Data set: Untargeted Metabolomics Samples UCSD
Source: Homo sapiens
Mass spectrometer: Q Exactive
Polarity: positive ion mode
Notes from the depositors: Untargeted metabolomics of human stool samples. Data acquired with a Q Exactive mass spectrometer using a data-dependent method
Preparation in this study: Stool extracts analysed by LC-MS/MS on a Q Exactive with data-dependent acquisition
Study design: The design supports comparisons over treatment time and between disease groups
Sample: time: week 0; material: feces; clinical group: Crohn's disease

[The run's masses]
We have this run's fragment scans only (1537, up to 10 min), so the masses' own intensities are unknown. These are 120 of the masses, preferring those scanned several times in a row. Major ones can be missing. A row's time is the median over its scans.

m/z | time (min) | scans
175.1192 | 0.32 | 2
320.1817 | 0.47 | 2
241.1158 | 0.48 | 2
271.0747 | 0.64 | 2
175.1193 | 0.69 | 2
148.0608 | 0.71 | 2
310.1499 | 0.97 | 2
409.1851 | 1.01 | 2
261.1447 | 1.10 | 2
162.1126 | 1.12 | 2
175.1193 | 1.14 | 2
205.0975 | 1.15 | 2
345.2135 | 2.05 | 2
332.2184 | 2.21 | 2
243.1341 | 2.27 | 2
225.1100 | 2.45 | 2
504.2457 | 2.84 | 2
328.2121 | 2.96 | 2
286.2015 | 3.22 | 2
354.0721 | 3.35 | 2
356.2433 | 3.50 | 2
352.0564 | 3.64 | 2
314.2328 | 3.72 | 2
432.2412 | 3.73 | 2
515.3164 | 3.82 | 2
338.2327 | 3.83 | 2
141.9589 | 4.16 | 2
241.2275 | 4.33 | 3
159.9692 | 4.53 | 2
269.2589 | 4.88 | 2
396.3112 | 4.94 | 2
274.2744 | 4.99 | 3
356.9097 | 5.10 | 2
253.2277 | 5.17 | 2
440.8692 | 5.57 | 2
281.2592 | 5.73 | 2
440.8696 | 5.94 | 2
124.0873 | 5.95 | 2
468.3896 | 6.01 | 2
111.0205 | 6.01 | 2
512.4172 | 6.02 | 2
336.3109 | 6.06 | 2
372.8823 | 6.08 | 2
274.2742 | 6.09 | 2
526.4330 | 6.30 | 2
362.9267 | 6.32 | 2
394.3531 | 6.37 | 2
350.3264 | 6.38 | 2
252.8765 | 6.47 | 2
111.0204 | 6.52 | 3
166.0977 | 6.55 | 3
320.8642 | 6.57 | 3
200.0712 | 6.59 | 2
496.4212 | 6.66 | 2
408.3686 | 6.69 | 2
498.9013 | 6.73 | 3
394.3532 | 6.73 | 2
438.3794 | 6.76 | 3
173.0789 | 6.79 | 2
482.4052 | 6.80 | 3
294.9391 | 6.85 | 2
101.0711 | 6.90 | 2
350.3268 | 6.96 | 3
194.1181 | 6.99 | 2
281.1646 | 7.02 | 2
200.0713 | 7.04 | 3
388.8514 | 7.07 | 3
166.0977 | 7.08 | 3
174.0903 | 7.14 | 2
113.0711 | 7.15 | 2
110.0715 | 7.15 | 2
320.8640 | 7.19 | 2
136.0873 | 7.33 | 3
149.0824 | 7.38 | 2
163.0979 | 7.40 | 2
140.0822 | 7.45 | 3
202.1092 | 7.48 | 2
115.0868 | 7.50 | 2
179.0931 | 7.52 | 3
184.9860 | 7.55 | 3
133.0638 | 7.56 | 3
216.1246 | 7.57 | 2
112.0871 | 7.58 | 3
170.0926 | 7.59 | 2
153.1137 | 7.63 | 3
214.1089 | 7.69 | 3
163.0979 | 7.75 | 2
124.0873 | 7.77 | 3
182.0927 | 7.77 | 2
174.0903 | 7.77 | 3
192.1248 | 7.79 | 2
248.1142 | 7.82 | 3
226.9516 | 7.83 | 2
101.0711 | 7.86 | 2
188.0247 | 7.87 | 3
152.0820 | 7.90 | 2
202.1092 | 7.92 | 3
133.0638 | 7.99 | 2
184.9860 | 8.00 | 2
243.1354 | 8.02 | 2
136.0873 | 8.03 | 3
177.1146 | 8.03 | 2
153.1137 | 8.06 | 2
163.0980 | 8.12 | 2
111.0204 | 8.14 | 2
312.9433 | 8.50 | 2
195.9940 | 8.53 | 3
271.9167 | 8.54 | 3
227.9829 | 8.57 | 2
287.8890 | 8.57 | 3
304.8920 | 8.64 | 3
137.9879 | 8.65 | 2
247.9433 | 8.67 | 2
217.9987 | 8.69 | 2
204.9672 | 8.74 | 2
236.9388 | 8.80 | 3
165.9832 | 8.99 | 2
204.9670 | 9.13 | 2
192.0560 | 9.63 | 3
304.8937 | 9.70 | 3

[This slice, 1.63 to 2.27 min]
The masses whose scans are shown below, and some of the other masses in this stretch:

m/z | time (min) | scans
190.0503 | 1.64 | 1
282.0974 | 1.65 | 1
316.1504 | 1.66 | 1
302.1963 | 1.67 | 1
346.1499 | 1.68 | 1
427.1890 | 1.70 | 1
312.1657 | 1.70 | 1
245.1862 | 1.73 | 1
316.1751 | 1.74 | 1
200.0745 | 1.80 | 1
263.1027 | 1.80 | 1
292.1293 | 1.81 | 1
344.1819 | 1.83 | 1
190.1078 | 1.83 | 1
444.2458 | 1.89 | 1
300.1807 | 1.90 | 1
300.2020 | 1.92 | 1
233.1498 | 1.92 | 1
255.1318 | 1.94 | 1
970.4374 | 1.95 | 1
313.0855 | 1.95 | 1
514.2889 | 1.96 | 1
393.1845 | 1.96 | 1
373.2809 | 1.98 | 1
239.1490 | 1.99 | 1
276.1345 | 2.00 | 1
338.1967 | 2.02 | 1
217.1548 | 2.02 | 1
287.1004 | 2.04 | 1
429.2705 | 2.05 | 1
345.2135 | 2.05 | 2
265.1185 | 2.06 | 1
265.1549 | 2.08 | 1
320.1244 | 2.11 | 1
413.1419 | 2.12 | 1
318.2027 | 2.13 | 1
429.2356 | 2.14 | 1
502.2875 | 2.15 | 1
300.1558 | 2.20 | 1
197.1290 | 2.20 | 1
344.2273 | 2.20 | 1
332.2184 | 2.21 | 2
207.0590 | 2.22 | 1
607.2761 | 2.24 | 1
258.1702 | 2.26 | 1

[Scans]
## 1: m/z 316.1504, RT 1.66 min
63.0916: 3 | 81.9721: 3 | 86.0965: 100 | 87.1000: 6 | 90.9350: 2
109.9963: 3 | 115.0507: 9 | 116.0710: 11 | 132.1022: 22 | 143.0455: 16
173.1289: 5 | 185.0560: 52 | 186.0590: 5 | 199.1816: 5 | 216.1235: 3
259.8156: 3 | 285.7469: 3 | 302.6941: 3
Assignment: C13H22N3O6+; most likely C13H21N3O6 as [M+H]+. No structure assigned.

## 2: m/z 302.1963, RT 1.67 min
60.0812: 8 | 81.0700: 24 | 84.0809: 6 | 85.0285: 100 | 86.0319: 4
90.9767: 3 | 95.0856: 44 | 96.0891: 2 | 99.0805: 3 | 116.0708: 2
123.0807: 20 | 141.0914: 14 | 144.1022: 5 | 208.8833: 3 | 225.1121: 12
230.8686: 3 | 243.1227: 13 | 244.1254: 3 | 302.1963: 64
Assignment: Level 3: CAR 8:1;O | C15H27NO5 | [M+H]+. The places of the oxygens and of any double bond are not determined.

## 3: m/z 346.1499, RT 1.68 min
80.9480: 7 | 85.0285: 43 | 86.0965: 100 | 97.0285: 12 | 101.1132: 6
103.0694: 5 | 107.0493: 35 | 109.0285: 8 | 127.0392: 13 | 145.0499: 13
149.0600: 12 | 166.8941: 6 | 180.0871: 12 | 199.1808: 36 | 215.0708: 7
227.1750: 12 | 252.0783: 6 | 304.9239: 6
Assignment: Composition C15H24NO8+; not identified further.

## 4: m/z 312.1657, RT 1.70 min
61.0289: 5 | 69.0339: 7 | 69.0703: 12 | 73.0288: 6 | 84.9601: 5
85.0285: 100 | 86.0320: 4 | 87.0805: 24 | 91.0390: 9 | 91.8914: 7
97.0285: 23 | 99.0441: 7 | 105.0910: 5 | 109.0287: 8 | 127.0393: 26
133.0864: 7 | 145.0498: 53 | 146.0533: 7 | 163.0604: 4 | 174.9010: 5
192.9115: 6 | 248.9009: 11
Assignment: C12H26NO8+; most likely C12H22O8 as [M+NH4]+. No structure assigned.

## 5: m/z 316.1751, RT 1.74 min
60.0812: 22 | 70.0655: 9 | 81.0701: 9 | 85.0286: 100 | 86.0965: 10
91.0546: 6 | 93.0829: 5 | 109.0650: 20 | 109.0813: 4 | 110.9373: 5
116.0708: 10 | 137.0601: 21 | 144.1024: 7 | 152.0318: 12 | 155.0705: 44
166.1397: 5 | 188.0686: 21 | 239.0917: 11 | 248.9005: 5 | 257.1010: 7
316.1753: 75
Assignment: Lipid: CAR 8:2;O2 (C15H25NO6, [M+H]+). The places of the oxygens and of any double bond are not determined.

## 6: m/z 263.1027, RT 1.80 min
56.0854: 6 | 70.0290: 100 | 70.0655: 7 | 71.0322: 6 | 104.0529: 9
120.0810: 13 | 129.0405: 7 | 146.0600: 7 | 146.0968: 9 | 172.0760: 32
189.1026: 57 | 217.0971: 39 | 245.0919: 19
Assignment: C13H15N2O4+; most likely C13H14N2O4 as [M+H]+. No structure assigned.
Ranked candidates for C13H14N2O4 [M+H]+:
  O=C(O)CC1NC(=O)C(Cc2ccccc2)NC1=O: 24%
  2-(3-amino-2,5-dioxopyrrolidin-1-yl)-3-phenylpropanoic acid, NC1CC(=O)N(C(Cc2ccccc2)C(=O)O)C1=O: 4%
  6-amino-3-benzyl-1,4-oxazocane-2,5,8-trione, NC1CC(=O)OC(=O)C(Cc2ccccc2)NC1=O: 4%
  5-benzyl-1-methyl-3,6-dioxopiperazine-2-carboxylic acid, CN1C(=O)C(Cc2ccccc2)NC(=O)C1C(=O)O: 4%
  something else: 64%

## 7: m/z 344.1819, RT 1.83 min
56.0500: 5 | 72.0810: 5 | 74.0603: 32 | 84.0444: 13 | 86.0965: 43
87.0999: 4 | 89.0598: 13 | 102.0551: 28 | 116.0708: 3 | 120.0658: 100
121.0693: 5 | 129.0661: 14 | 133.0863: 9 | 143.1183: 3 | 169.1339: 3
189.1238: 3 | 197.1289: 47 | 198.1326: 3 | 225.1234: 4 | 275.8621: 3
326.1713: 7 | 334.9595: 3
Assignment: Composition C15H26N3O6+; not identified further.

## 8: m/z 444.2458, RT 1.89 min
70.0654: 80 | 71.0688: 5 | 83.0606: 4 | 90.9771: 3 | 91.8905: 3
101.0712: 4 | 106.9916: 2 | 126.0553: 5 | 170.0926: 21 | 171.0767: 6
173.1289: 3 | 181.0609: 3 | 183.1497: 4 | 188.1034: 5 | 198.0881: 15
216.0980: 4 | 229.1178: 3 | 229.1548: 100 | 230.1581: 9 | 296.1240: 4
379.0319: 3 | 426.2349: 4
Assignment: Fragment formulas: 229.1548 C11H21N2O3+, 198.0881 C8H12N3O3+, 170.0926 C7H12N3O2+, 70.0654 C4H8N+. C19H34N5O7+; most likely C19H33N5O7 as [M+H]+. No structure assigned. Class: Polypeptides.

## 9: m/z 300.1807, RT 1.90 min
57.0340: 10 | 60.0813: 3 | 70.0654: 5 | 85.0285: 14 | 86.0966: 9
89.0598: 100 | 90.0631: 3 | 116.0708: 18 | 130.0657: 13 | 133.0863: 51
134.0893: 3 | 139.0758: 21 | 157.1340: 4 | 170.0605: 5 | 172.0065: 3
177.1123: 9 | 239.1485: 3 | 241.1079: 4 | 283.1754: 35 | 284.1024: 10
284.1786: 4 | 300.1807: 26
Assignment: Composition C15H26NO5+; not identified further.

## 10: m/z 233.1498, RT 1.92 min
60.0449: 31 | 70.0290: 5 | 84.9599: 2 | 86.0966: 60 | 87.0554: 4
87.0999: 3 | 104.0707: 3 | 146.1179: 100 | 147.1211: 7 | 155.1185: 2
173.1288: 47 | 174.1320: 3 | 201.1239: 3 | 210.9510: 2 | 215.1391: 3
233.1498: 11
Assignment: Assigned ions: 173.1288 C8H17N2O2+, 146.1179 C7H16NO2+, 86.0966 C5H12N+, 70.0290 C3H4NO+, 60.0449 C2H6NO+. Composition C10H21N2O4+; not identified further.

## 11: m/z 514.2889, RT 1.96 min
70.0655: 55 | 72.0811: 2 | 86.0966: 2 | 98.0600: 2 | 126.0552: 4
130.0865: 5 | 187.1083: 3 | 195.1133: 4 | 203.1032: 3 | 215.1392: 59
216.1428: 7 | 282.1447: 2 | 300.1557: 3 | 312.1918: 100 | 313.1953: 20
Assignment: C23H40N5O8+; most likely C23H39N5O8 as [M+H]+. No structure assigned.
Ranked candidates for C23H39N5O8 [M+H]+:
  CC(C)C(NC(=O)C1CCCN1C(=O)C1CCCN1C(=O)C(NC(=O)C(N)C(C)O)C(C)O)C(=O)O (in silico): 22%
  something else: 78%

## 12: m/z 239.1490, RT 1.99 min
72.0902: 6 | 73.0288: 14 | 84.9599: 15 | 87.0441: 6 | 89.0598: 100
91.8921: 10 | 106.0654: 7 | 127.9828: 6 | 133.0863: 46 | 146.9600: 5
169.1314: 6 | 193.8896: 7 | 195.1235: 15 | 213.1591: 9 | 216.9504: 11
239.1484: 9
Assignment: Fragment formulas: 195.1235 C8H19O5+, 133.0863 C6H13O3+, 89.0598 C4H9O2+, 87.0441 C4H7O2+, 73.0288 C3H5O2+. C10H23O6+; most likely C10H22O6 as [M+H]+. No structure assigned.
Ranked candidates for C10H22O6 [M+H]+:
  pentaethylene glycol, OCCOCCOCCOCCOCCO: 44%
  something else: 56%

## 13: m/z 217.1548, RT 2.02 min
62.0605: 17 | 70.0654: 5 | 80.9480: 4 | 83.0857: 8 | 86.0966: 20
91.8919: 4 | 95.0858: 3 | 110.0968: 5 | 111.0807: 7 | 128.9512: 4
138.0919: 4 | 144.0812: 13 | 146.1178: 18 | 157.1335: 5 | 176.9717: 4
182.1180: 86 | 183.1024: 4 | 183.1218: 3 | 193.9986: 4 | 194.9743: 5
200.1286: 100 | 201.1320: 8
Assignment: C10H21N2O3+; most likely C10H20N2O3 as [M+H]+. No structure assigned.

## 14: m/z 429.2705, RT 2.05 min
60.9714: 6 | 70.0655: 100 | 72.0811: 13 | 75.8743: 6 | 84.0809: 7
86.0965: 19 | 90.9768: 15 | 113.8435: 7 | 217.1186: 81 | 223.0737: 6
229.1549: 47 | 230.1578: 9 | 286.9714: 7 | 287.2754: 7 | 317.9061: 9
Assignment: C20H37N4O6+; most likely C20H36N4O6 as [M+H]+. No structure assigned.

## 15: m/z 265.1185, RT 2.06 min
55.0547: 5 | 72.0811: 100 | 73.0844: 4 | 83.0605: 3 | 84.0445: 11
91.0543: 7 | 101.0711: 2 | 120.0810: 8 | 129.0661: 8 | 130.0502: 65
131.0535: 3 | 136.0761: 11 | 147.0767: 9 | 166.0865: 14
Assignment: Phenylacetylglutamine, NC(=O)CCC(NC(=O)Cc1ccccc1)C(=O)O; C13H16N2O4, [M+H]+. No standard was run. Class: Carboxylic acids and derivatives.
Ranked candidates for C13H16N2O4 [M+H]+:
  Phenylacetylglutamine, NC(=O)CCC(NC(=O)Cc1ccccc1)C(=O)O: 96%
  something else: 4%

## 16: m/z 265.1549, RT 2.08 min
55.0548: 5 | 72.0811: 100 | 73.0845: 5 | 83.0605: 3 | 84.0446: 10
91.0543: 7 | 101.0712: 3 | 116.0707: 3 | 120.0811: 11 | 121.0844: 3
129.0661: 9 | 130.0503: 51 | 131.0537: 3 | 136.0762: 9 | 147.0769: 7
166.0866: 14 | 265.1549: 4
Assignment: Marker ions: 72.0811 valine immonium. [M+H]+ of C14H20N2O3. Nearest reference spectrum Valylphenylalanine, CC(C)C(N)C(=O)NC(Cc1ccccc1)C(=O)O; the fit is partial, so an isomer is as likely.

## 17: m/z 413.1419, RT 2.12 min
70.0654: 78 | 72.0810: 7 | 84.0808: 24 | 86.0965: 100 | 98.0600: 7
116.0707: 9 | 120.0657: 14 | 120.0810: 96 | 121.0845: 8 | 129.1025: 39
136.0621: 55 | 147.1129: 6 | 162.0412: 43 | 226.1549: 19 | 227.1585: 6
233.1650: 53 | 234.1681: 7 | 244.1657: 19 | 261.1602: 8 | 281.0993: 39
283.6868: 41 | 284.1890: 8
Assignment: Tentatively N6-Threonylcarbamoyladenosine, CC(O)C(NC(=O)Nc1ncnc2c1ncn2C1OC(CO)C(O)C1O)C(=O)O (C15H20N6O8, [M+H]+).
Ranked candidates for C15H20N6O8 [M+H]+:
  N6-Threonylcarbamoyladenosine, CC(O)C(NC(=O)Nc1ncnc2c1ncn2C1OC(CO)C(O)C1O)C(=O)O: 58%
  CC(O)C(NC(=O)Nc1ncnc2c1ncn2C1(CO)OCC(O)C1O)C(=O)O: 4%
  CC(O)C(NC(=O)Nc1ncnc2c1ncn2C1(O)COC(CO)C1O)C(=O)O: 3%
  something else: 35%

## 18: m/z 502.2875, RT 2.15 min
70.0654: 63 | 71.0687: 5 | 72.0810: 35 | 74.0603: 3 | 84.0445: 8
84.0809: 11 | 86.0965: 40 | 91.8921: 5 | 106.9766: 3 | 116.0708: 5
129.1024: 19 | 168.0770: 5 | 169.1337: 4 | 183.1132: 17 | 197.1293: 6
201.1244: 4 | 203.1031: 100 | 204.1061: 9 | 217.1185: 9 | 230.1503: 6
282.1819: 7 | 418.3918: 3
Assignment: Assigned ions: 203.1031 C8H15N2O4+, 183.1132 C9H15N2O2+, 129.1024 C6H13N2O+, 86.0965 C5H12N+, 72.0810 C4H10N+, 70.0654 C4H8N+. C22H40N5O8+; most likely C22H39N5O8 as [M+H]+. No structure assigned.

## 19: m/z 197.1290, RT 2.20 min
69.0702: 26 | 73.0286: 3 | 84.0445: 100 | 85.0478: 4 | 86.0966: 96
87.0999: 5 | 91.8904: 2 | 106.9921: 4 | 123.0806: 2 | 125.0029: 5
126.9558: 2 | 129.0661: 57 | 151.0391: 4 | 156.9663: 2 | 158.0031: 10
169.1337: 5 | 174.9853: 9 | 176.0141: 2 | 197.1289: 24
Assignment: Composition C10H17N2O2+; not identified further. Possibly formed in the source.

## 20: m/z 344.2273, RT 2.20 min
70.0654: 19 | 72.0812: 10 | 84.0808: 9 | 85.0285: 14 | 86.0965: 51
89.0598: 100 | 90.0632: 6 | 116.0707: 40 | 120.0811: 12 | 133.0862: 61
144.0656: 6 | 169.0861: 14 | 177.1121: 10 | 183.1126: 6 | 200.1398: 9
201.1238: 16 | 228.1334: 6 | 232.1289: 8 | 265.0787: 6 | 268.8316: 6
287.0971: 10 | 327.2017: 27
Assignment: Assigned product ions: 327.2017 C14H31O8+, 133.0862 C6H13O3+, 89.0598 C4H9O2+. Composition C14H34NO8+; not identified further.

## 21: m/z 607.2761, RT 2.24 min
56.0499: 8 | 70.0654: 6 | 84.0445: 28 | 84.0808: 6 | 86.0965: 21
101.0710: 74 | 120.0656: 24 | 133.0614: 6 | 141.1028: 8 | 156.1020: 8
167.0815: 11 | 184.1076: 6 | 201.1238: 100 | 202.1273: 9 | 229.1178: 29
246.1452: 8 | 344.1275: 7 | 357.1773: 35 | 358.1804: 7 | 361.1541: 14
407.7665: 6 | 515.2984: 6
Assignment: C24H43N6O10S+; most likely C24H42N6O10S as [M+H]+. No structure assigned.

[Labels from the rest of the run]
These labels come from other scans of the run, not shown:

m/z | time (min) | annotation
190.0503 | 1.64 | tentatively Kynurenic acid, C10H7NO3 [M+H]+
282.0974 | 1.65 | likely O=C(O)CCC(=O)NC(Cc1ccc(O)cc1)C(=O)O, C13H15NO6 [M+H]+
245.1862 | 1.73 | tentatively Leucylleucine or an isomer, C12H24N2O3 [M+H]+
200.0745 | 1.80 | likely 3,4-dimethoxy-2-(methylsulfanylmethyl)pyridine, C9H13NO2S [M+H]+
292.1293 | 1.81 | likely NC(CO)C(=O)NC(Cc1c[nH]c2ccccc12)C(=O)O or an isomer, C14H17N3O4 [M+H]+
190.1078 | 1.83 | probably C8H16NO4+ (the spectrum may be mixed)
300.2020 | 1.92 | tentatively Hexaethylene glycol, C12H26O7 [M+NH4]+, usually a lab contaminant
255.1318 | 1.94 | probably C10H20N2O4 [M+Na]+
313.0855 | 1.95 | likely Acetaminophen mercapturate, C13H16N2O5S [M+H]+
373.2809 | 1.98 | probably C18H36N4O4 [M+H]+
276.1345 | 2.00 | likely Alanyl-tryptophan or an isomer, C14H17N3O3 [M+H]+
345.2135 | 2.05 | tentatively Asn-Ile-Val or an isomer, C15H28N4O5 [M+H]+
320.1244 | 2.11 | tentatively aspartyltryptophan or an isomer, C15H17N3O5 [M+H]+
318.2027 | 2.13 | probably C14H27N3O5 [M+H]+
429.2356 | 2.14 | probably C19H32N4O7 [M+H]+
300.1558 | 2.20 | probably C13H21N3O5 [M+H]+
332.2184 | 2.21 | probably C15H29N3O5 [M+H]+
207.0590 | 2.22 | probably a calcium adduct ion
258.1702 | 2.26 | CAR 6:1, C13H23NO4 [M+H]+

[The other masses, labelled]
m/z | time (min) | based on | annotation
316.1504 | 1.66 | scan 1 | probably C13H21N3O6 [M+H]+
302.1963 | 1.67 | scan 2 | CAR 8:1;O, C15H27NO5 [M+H]+
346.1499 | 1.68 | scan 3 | C15H24NO8+
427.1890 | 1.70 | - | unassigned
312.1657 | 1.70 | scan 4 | probably C12H22O8 [M+NH4]+
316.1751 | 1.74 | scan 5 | CAR 8:2;O2, C15H25NO6 [M+H]+
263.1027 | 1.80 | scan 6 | probably C13H14N2O4 [M+H]+
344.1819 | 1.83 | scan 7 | C15H26N3O6+
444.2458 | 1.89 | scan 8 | probably C19H33N5O7 [M+H]+
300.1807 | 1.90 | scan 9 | C15H26NO5+
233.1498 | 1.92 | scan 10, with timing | probably [M+H]+ of the molecule that gives 255.1318 (C10H20N2O4)
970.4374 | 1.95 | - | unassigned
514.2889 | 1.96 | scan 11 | probably C23H39N5O8 [M+H]+
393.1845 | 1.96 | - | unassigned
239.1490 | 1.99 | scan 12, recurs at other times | probably C10H22O6 [M+H]+ (perhaps background, or a peak's tail)
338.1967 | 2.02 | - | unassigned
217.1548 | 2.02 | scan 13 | probably C10H20N2O3 [M+H]+
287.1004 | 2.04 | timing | probably [M+Na]+ of the molecule that gives 265.1185 (Phenylacetylglutamine)
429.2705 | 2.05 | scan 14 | probably C20H36N4O6 [M+H]+
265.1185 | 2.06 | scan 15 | Phenylacetylglutamine, C13H16N2O4 [M+H]+
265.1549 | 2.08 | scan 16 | tentatively Valylphenylalanine or an isomer, C14H20N2O3 [M+H]+
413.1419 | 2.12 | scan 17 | tentatively N6-Threonylcarbamoyladenosine, C15H20N6O8 [M+H]+
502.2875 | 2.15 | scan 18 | probably C22H39N5O8 [M+H]+
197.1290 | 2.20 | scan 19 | C10H17N2O2+
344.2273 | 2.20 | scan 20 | C14H34NO8+
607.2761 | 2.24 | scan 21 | probably C24H42N6O10S [M+H]+

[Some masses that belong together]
- At 1.94 min, 2 masses probably come from one molecule, C10H20N2O4: 255.1318 [M+Na]+ and 233.1498 [M+H]+.
- At 2.06 min, 2 masses probably come from one molecule, Phenylacetylglutamine (C13H16N2O4): 265.1185 [M+H]+ and 287.1004 [M+Na]+.